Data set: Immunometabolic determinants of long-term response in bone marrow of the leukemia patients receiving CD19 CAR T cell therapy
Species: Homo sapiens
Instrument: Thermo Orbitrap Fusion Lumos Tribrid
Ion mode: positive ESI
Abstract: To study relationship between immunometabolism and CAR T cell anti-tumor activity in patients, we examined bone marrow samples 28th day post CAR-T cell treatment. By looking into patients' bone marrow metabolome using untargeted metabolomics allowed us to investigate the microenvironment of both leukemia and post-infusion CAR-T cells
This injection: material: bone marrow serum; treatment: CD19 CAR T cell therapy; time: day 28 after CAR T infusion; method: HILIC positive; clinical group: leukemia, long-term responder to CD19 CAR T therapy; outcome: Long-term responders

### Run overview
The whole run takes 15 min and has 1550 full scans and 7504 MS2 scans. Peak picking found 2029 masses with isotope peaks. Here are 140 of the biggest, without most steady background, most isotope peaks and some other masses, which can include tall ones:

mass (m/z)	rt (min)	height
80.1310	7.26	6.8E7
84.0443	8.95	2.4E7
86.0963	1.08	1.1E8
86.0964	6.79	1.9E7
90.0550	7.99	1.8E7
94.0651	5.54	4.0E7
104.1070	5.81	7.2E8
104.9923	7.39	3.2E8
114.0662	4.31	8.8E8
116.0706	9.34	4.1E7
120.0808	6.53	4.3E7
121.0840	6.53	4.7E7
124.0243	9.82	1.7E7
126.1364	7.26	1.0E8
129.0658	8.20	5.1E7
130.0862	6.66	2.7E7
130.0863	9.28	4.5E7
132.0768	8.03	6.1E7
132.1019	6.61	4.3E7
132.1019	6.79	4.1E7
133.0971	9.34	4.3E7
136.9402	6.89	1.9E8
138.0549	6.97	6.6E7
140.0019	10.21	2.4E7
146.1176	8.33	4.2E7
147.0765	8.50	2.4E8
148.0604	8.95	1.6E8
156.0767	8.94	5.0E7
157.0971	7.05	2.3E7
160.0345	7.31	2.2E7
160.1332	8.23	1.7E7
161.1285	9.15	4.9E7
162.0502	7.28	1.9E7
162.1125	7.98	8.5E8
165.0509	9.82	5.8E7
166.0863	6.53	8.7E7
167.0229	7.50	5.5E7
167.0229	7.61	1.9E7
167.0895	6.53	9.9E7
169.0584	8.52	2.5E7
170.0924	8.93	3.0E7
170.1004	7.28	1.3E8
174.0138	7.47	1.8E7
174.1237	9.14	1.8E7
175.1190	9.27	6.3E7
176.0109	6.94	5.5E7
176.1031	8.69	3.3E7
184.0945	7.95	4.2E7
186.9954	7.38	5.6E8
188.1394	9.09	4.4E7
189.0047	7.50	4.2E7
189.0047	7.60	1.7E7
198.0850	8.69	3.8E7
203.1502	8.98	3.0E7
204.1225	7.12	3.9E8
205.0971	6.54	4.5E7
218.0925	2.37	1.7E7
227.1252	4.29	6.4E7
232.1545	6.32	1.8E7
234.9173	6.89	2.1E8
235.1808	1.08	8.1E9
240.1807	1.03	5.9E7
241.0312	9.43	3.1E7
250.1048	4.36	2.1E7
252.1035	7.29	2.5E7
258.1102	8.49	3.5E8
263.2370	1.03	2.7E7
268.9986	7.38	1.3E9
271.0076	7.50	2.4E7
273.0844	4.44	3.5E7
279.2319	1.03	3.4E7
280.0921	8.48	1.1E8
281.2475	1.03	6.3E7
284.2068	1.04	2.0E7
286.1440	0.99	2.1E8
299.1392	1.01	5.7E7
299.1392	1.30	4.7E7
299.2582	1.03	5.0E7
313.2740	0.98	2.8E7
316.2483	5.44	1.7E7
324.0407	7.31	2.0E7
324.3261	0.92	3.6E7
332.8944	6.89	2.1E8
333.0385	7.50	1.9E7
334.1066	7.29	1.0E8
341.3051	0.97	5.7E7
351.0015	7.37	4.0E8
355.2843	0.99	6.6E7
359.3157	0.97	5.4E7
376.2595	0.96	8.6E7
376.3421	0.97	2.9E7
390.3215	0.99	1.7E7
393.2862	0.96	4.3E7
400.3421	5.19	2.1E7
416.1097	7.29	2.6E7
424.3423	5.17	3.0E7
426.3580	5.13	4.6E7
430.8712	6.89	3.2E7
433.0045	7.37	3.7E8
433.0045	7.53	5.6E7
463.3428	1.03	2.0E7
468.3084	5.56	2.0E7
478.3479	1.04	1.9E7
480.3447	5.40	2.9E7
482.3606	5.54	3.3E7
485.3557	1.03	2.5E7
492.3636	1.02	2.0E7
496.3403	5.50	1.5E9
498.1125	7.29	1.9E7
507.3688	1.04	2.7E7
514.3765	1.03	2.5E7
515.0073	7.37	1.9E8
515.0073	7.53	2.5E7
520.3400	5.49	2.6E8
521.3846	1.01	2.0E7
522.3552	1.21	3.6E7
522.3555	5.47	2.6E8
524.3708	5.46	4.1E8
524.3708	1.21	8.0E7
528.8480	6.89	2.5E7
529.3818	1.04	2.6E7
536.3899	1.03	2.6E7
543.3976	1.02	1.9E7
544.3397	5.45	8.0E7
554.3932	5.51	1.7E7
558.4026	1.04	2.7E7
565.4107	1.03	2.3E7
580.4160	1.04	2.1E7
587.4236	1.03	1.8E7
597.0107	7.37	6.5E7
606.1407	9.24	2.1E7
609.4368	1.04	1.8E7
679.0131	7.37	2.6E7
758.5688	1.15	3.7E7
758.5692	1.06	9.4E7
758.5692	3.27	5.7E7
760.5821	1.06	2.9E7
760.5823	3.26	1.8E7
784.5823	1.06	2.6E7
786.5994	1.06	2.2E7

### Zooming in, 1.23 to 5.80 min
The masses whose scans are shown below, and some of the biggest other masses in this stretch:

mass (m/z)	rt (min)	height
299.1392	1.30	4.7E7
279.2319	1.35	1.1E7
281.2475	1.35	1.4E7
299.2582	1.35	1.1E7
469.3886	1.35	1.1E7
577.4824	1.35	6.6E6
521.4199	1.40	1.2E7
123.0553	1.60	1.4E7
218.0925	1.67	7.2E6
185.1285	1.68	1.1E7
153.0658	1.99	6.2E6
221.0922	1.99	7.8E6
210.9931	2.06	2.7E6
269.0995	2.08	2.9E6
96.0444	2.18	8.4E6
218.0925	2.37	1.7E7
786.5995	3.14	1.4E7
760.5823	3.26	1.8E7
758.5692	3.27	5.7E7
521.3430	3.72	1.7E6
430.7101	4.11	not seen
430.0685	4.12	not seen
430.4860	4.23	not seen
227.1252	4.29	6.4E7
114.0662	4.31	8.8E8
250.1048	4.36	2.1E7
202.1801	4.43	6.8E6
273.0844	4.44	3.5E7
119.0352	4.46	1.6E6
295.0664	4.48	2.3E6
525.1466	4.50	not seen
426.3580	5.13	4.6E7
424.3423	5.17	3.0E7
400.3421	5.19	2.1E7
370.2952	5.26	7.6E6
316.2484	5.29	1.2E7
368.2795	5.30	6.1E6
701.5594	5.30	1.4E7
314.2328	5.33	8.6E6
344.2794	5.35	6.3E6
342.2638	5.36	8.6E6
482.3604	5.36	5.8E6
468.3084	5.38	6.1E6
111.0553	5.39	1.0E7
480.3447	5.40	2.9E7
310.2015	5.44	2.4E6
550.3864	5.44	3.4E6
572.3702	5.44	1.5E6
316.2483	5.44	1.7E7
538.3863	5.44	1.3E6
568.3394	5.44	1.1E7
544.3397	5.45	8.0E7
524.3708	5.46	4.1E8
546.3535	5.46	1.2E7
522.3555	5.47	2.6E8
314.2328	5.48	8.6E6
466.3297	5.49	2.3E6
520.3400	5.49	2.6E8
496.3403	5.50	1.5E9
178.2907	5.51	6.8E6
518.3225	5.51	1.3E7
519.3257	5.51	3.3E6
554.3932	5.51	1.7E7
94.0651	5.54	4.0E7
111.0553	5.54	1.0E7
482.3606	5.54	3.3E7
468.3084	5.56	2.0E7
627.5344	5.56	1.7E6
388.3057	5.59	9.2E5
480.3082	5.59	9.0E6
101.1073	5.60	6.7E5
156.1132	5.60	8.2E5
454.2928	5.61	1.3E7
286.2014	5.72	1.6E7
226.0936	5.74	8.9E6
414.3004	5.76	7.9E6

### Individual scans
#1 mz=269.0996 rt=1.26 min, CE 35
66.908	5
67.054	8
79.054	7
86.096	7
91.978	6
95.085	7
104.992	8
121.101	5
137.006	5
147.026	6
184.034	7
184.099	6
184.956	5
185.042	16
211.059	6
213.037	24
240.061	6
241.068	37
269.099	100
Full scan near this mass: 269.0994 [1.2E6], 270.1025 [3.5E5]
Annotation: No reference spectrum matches. No formula scored well. Losses from the precursor: C2H4 to 241.068, C4H8 to 213.037. Low-mass fragments fit 121.101 C9H13+, 95.085 C7H11+, 86.096 C5H12N+, 79.054 C6H7+, 67.054 C5H7+. Possible markers: 86.096 (leucine or isoleucine immonium).

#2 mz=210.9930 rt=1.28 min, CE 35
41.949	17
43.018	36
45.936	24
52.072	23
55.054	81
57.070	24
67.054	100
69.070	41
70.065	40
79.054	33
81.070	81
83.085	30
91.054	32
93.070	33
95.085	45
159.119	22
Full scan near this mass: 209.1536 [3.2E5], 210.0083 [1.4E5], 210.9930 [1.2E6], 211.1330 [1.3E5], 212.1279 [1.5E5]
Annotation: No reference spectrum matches. No formula scored well.

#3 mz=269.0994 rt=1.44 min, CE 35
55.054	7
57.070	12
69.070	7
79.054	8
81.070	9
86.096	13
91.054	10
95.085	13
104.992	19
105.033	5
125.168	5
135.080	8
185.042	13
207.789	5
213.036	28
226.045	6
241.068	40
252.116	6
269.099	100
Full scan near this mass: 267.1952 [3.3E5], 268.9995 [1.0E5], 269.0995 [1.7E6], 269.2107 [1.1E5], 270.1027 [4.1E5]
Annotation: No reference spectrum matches. No formula scored well. Losses from the precursor: C2H4 to 241.068, C4H8 to 213.036. Low-mass fragments fit 95.085 C7H11+, 91.054 C7H7+, 86.096 C5H12N+, 81.070 C6H9+, 79.054 C6H7+, 69.070 C5H9+, 57.070 C4H9+, 55.054 C4H7+. Possible markers: 91.054 (benzyl or tropylium), 86.096 (leucine or isoleucine immonium).

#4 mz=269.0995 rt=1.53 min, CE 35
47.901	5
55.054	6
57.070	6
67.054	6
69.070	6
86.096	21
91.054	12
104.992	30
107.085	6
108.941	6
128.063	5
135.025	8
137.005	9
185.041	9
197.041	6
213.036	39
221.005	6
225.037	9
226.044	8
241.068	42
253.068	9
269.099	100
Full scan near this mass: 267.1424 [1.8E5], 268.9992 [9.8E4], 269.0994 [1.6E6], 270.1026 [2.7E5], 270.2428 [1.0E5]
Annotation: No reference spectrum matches. No formula scored well. Losses from the precursor: C2H4 to 241.068, C4H8 to 213.036. Low-mass fragments fit 107.085 C8H11+, 91.054 C7H7+, 86.096 C5H12N+, 69.070 C5H9+, 67.054 C5H7+, 57.070 C4H9+, 55.054 C4H7+. Possible markers: 91.054 (benzyl or tropylium), 86.096 (leucine or isoleucine immonium).

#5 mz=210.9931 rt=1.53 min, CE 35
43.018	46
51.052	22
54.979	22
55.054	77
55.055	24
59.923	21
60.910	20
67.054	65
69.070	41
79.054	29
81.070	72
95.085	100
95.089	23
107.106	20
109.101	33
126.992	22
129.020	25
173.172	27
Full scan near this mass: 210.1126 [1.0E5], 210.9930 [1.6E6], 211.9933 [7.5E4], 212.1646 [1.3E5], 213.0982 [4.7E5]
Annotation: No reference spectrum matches. No formula scored well.

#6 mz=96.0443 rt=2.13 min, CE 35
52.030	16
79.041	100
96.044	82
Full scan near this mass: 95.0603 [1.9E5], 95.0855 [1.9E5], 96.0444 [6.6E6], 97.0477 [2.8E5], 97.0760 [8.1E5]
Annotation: Likely Pyridine-N-oxide, [O-][n+]1ccccc1 (C5H5NO, [M+H]+). Likely class: Pyridines and derivatives.
Annotated peaks: m/z 79.041 C5H5N+•; m/z 96.044 precursor
Structure candidates for C5H5NO [M+H]+, most likely first: Pyridine-N-oxide, [O-][n+]1ccccc1, p=75%; N-cyclopent-2-yn-1-ylidenehydroxylamine, ON=C1C#CCC1, p=10%; none of these, p=15%

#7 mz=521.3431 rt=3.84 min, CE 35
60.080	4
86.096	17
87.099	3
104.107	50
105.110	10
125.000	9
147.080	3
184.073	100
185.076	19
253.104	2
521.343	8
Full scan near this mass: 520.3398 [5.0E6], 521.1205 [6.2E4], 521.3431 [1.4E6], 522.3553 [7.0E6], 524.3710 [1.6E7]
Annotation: Likely the lipid LPC 18:2 (C26H50NO7P, [M+H]+). What was isolated is the M+1 isotope of that ion.

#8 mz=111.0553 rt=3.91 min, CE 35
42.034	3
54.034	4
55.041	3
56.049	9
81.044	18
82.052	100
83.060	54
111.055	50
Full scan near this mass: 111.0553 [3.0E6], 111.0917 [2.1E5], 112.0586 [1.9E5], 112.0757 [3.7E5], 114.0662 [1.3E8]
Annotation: [M+H]+ of C5H6N2O; best candidate, uncertain: Imidazole-4-acetaldehyde, O=CCc1c[nH]cn1. Likely class: Azoles.
Annotated peaks: m/z 56.049 C3H6N+ loss of C2HNO; m/z 81.044 C4H5N2+ loss of CH2O; m/z 83.060 C4H7N2+ loss of CO; m/z 111.055 precursor
Structure candidates for C5H6N2O [M+H]+, most likely first: Imidazole-4-acetaldehyde, O=CCc1c[nH]cn1, p=61%; none of these, p=39%

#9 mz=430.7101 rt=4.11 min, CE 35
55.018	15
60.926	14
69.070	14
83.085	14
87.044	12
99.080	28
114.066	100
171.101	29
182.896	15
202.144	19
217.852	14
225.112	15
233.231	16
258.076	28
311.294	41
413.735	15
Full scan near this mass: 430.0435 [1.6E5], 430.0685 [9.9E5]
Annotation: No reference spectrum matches. No formula scored well. Low-mass fragments fit 171.101 C9H15O3+, 114.066 C4H8N3O+, 99.080 C6H11O+, 87.044 C4H7O2+, 83.085 C6H11+, 69.070 C5H9+, 55.018 C3H3O+.

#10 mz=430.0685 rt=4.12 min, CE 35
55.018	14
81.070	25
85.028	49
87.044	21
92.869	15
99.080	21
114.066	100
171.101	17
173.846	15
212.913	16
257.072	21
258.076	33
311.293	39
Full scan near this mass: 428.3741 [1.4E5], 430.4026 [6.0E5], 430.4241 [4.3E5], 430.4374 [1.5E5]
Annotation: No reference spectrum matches. No formula scored well. Low-mass fragments fit 171.101 C9H15O3+, 114.066 C4H8N3O+, 99.080 C6H11O+, 87.044 C4H7O2+, 85.028 C4H5O2+, 81.070 C6H9+, 55.018 C3H3O+.

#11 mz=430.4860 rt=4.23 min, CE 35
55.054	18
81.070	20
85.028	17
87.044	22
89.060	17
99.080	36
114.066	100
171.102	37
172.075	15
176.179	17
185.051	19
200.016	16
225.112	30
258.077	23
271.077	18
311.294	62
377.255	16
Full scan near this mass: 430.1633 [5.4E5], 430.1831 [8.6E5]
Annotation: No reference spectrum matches. No formula scored well. Low-mass fragments fit 172.075 C11H10NO+, 171.102 C9H15O3+, 114.066 C4H8N3O+, 99.080 C6H11O+, 89.060 C4H9O2+, 87.044 C4H7O2+, 85.028 C4H5O2+, 81.070 C6H9+, 55.054 C4H7+. Possible markers: 89.060 (polyethylene glycol unit).

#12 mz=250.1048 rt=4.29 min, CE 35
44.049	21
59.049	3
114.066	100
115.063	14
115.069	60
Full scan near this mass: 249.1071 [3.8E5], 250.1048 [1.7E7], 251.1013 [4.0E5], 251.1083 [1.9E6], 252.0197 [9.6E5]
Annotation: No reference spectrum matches. No formula scored well. Low-mass fragments fit 114.066 C4H8N3O+, 44.049 C2H6N+.

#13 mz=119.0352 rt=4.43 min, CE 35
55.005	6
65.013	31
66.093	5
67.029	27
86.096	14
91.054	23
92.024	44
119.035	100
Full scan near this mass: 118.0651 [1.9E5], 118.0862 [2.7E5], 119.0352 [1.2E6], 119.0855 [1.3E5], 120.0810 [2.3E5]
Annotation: C5H3N4+; most likely C5H2N4 as [M+H]+. No structure assigned.

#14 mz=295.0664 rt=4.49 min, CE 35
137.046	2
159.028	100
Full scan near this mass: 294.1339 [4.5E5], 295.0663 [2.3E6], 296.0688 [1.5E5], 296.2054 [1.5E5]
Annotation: Tentative composition C10H8N8NaO2+. This ion alone may not settle the call.
Annotated peaks: m/z 159.028 C5H4N4NaO+

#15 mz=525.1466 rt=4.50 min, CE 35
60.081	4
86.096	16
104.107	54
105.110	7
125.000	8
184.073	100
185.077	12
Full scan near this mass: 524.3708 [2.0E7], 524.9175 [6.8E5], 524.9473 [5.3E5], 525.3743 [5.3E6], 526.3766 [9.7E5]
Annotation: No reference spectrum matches. Formula candidates: C21H25N4O12+, score 0.37. Low-mass fragments fit 104.107 C5H14NO+, 86.096 C5H12N+. Possible markers: 104.107 (choline).

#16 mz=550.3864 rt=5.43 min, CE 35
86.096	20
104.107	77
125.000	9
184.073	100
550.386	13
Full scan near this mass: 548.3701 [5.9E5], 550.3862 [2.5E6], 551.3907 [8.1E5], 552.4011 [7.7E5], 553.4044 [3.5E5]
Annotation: lysophosphatidylcholine; LPC 20:1; C28H56NO7P; [M+H]+.
Annotated peaks: m/z 86.096 C5H12N+; m/z 104.107 C5H14NO+; m/z 125.000 C2H6O4P+; m/z 184.073 C5H15NO4P+; m/z 550.386 precursor

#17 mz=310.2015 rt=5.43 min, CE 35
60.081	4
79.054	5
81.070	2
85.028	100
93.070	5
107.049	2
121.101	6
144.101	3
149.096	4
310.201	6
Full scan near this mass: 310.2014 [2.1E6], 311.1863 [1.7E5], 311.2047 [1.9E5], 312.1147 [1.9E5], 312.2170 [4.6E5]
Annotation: Ion formula C17H28NO4+; adduct and structure open. Likely class: Fatty Acyls.
Annotated peaks: m/z 79.054 C6H7+; m/z 85.028 C4H5O2+; m/z 93.070 C7H9+; m/z 121.101 C9H13+; m/z 310.201 precursor

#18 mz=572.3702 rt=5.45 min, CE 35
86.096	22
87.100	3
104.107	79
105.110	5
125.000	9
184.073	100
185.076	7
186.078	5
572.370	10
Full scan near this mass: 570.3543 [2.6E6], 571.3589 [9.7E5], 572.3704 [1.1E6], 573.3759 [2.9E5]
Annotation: Elutes with scan 16, and the two masses fit one molecule, C28H56NO7P, as [M+H]+ there and [M+Na]+ here. Without that clue: A weak lead: LPC 22:4, C30H54NO7P, [M+H]+.
Annotated peaks: m/z 86.096 C5H12N+; m/z 104.107 C5H14NO+; m/z 125.000 C2H6O4P+; m/z 184.073 C5H15NO4P+; m/z 572.370 precursor

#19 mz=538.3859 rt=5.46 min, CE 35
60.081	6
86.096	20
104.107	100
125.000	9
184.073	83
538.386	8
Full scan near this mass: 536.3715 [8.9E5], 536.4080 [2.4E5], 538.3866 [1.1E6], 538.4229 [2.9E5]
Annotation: lysophosphatidylcholine; LPC 19:0; C27H56NO7P; [M+H]+. Branching and the place of the chain on the backbone are not determined.
Annotated peaks: m/z 60.081 C3H10N+; m/z 86.096 C5H12N+; m/z 104.107 C5H14NO+; m/z 125.000 C2H6O4P+; m/z 184.073 C5H15NO4P+; m/z 538.386 precursor

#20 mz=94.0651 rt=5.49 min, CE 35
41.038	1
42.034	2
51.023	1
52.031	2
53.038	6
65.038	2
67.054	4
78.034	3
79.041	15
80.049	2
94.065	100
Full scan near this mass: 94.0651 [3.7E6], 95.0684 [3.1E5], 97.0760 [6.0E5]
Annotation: Ion formula C6H8N+; adduct and structure open.
Annotated peaks: m/z 41.038 C3H5+ loss of C3H3N; m/z 42.034 C2H4N+ loss of C4H4; m/z 51.023 C4H3+ loss of C2H5N; m/z 53.038 C4H5+ loss of C2H3N; m/z 65.038 C5H5+ loss of CH3N; m/z 67.054 C5H7+ loss of HCN; m/z 78.034 C5H4N+ loss of CH4; m/z 79.041 C5H5N+•; m/z 80.049 C5H6N+ loss of CH2; m/z 94.065 precursor

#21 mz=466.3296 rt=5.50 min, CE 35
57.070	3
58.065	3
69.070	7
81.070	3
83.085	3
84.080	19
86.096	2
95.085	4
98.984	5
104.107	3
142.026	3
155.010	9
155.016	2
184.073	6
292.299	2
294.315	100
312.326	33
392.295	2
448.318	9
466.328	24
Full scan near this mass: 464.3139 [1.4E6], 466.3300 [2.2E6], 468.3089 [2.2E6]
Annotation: C23H49NO6P+; most likely C23H48NO6P as [M+H]+. No structure assigned.
Annotated peaks: m/z 69.070 C5H9+; m/z 84.080 C5H10N+; m/z 98.984 H4O4P+; m/z 155.010 C3H8O5P+; m/z 184.073 C5H15NO4P+; m/z 294.315 C20H40N+; m/z 312.326 C20H42NO+; m/z 448.318 C23H47NO5P+ loss of H2O; m/z 466.328 precursor

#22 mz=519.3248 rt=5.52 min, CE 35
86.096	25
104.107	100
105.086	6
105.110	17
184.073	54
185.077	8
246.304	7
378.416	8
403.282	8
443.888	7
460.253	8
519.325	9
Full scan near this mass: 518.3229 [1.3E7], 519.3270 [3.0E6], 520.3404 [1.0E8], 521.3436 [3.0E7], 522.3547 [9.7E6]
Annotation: Likely the lipid LPC 16:0 (C24H50NO7P, [M+Na]+). What was isolated is the M+1 isotope of that ion.

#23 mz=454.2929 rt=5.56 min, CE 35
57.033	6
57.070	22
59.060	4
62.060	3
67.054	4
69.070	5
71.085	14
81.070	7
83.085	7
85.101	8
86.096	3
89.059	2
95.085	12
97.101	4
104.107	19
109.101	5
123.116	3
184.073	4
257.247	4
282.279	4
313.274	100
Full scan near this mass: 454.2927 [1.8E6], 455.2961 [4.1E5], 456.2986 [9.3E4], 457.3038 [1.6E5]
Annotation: lysophosphatidylethanolamine; LPE 16:0; C21H44NO7P; [M+H]+. The spectrum gives chain length, not branching or attachment site.
Annotated peaks: m/z 57.033 C3H5O+; m/z 57.070 C4H9+; m/z 69.070 C5H9+; m/z 71.085 C5H11+; m/z 81.070 C6H9+; m/z 83.085 C6H11+; m/z 85.101 C6H13+; m/z 95.085 C7H11+; m/z 109.101 C8H13+; m/z 313.274 C19H37O3+

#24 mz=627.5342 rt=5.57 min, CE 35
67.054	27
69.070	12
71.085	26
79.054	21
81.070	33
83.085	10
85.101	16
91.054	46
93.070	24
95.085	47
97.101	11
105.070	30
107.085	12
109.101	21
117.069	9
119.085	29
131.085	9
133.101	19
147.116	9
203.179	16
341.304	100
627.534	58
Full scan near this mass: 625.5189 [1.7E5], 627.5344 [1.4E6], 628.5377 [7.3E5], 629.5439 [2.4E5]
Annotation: Ion formula C41H71O4+; adduct and structure open. Likely class: Glycerolipids.
Annotated peaks: m/z 67.054 C5H7+; m/z 69.070 C5H9+; m/z 71.085 C5H11+; m/z 79.054 C6H7+; m/z 81.070 C6H9+; m/z 83.085 C6H11+; m/z 85.101 C6H13+; m/z 91.054 C7H7+; m/z 93.070 C7H9+; m/z 95.085 C7H11+; m/z 97.101 C7H13+; m/z 105.070 C8H9+; m/z 107.085 C8H11+; m/z 109.101 C8H13+; m/z 117.069 C9H9+; m/z 119.085 C9H11+; m/z 131.085 C10H11+; m/z 133.101 C10H13+; m/z 147.116 C11H15+; m/z 203.179 C15H23+; m/z 341.304 C21H41O3+; m/z 627.534 precursor

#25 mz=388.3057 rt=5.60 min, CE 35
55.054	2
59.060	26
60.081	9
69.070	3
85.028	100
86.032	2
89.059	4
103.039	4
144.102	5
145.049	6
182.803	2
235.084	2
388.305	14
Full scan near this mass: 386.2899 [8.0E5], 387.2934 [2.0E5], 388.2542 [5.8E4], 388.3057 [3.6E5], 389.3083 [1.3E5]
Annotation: Lipid: CAR 14:0;O (C21H41NO5, [M+H]+).
Annotated peaks: m/z 60.081 C3H10N+; m/z 85.028 C4H5O2+; m/z 144.102 C7H14NO2+; m/z 145.049 C6H9O4+; m/z 388.305 precursor

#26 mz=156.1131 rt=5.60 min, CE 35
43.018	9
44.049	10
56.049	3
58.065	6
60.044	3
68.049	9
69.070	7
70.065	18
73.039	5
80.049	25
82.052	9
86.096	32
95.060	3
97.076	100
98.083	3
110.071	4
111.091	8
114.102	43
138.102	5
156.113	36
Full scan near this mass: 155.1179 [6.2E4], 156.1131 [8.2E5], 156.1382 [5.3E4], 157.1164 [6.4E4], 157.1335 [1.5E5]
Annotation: Ion formula C7H14N3O+; adduct and structure open.
Annotated peaks: m/z 43.018 C2H3O+; m/z 44.049 C2H6N+; m/z 58.065 C3H8N+ loss of C4H6N2O; m/z 68.049 C4H6N+ loss of C3H8N2O; m/z 69.070 C5H9+ loss of C2H5N3O; m/z 70.065 C4H8N+ loss of C3H6N2O; m/z 73.039 C2H5N2O+ loss of C5H9N; m/z 80.049 C5H6N+ loss of C2H8N2O; m/z 86.096 C5H12N+ loss of C2H2N2O; m/z 97.076 C5H9N2+ loss of C2H5NO; m/z 110.071 C5H8N3+ loss of C2H6O; m/z 111.091 C6H11N2+ loss of CH3NO; m/z 114.102 C5H12N3+ loss of C2H2O; m/z 138.102 C7H12N3+ loss of H2O; m/z 156.113 precursor

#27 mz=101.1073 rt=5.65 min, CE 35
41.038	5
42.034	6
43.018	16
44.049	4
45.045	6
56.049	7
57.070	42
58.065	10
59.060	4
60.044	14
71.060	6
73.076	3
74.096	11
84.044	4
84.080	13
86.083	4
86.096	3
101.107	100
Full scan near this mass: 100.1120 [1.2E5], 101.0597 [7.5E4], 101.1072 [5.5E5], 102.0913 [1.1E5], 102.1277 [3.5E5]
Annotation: C5H13N2+; most likely C5H12N2 as [M+H]+. No structure assigned.
Annotated peaks: m/z 41.038 C3H5+ loss of C2H8N2; m/z 42.034 C2H4N+ loss of C3H9N; m/z 44.049 C2H6N+ loss of C3H7N; m/z 56.049 C3H6N+ loss of C2H7N; m/z 57.070 C4H9+ loss of CH4N2; m/z 58.065 C3H8N+ loss of C2H5N; m/z 59.060 C2H7N2+ loss of C3H6; m/z 71.060 C3H7N2+ loss of C2H6; m/z 73.076 C3H9N2+ loss of C2H4; m/z 74.096 C4H12N+ loss of HCN; m/z 84.080 C5H10N+ loss of NH3; m/z 101.107 precursor

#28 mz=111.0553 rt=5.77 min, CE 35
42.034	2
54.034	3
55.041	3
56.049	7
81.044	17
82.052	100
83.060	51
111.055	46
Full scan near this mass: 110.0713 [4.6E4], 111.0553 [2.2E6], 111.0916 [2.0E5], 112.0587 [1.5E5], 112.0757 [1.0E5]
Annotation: [M+H]+ of C5H6N2O; best candidate, uncertain: Imidazole-4-acetaldehyde, O=CCc1c[nH]cn1. Likely class: Azoles.
Annotated peaks: m/z 56.049 C3H6N+ loss of C2HNO; m/z 81.044 C4H5N2+ loss of CH2O; m/z 83.060 C4H7N2+ loss of CO; m/z 111.055 precursor
Structure candidates for C5H6N2O [M+H]+, most likely first: Imidazole-4-acetaldehyde, O=CCc1c[nH]cn1, p=61%; none of these, p=39%

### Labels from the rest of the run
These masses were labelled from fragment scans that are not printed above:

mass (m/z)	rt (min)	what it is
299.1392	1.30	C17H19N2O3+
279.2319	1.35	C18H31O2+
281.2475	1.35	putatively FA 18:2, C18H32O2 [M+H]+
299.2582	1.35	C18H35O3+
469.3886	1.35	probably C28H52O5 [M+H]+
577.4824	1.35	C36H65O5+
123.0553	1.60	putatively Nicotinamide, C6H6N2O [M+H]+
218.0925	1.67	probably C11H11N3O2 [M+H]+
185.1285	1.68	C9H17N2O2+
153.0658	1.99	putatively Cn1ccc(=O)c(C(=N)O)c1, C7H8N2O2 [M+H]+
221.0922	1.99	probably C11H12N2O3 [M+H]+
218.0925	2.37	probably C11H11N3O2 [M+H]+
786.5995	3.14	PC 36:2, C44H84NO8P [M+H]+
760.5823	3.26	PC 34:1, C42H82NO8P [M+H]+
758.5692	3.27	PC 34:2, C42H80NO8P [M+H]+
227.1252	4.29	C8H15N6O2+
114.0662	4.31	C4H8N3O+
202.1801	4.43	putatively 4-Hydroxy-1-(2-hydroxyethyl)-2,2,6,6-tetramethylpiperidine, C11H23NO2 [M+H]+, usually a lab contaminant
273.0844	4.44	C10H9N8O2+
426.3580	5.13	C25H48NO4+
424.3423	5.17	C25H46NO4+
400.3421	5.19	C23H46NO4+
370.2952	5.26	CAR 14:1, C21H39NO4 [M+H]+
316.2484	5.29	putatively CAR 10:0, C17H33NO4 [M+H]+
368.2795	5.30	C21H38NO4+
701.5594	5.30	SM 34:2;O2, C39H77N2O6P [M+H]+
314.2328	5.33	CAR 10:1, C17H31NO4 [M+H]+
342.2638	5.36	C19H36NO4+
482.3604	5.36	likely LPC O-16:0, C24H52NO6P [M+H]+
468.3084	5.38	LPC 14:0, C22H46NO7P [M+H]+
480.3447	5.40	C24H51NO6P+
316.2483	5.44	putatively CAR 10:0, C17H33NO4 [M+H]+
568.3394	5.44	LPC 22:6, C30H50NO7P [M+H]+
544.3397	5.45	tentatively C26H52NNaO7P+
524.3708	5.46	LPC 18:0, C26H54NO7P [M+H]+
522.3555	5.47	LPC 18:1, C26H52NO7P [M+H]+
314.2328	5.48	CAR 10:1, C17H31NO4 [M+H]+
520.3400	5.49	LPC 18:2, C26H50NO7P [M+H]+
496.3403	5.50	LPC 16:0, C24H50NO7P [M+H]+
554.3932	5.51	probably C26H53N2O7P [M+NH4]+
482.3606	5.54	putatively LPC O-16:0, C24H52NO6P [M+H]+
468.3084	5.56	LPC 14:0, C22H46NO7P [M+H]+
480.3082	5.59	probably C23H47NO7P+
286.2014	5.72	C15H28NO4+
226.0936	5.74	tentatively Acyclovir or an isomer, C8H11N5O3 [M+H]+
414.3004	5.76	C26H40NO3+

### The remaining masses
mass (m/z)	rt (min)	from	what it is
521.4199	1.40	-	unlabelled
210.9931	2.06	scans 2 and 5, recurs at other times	unlabelled (perhaps background, or a peak's tail)
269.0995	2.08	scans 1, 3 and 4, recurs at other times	unlabelled (perhaps background, or a peak's tail)
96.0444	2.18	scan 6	likely Pyridine-N-oxide, C5H5NO [M+H]+
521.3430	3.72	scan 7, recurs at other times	perhaps an isotope peak of C26H51NO7P+ (perhaps background, or a peak's tail)
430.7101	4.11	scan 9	unlabelled
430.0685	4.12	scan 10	unlabelled
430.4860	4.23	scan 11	unlabelled
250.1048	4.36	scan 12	unlabelled
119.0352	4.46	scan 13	probably C5H2N4 [M+H]+
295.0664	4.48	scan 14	tentatively C10H8N8NaO2+
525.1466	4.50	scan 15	unlabelled
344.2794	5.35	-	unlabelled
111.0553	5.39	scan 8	tentatively Imidazole-4-acetaldehyde, C5H6N2O [M+H]+
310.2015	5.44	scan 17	C17H28NO4+
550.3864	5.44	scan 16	LPC 20:1, C28H56NO7P [M+H]+
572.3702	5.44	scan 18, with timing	tentatively LPC 22:4, C30H54NO7P [M+H]+, though it may just be [M+Na]+ of the molecule that gives 550.3864 (LPC 20:1)
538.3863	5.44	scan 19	LPC 19:0, C27H56NO7P [M+H]+
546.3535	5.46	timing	probably [M+Na]+ of the molecule that gives 524.3708 (LPC 18:0)
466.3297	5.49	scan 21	probably C23H48NO6P [M+H]+
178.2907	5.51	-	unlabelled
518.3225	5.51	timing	probably [M+Na]+ of the molecule that gives 496.3403 (LPC 16:0)
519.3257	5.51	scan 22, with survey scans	probably an isotope peak of 518.3225
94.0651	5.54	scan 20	C6H8N+
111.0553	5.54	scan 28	tentatively Imidazole-4-acetaldehyde, C5H6N2O [M+H]+
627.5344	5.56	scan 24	C41H71O4+
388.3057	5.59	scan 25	CAR 14:0;O, C21H41NO5 [M+H]+
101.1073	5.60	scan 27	probably C5H12N2 [M+H]+
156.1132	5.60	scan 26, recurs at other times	C7H14N3O+ (perhaps background, or a peak's tail)
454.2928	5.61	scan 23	LPE 16:0, C21H44NO7P [M+H]+

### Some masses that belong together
- At 5.46 min, 2 masses probably come from one molecule, LPC 18:0 (C26H54NO7P): 524.3708 [M+H]+ and 546.3535 [M+Na]+.
- At 5.50 min, 2 masses probably come from one molecule, LPC 16:0 (C24H50NO7P): 496.3403 [M+H]+ and 518.3225 [M+Na]+.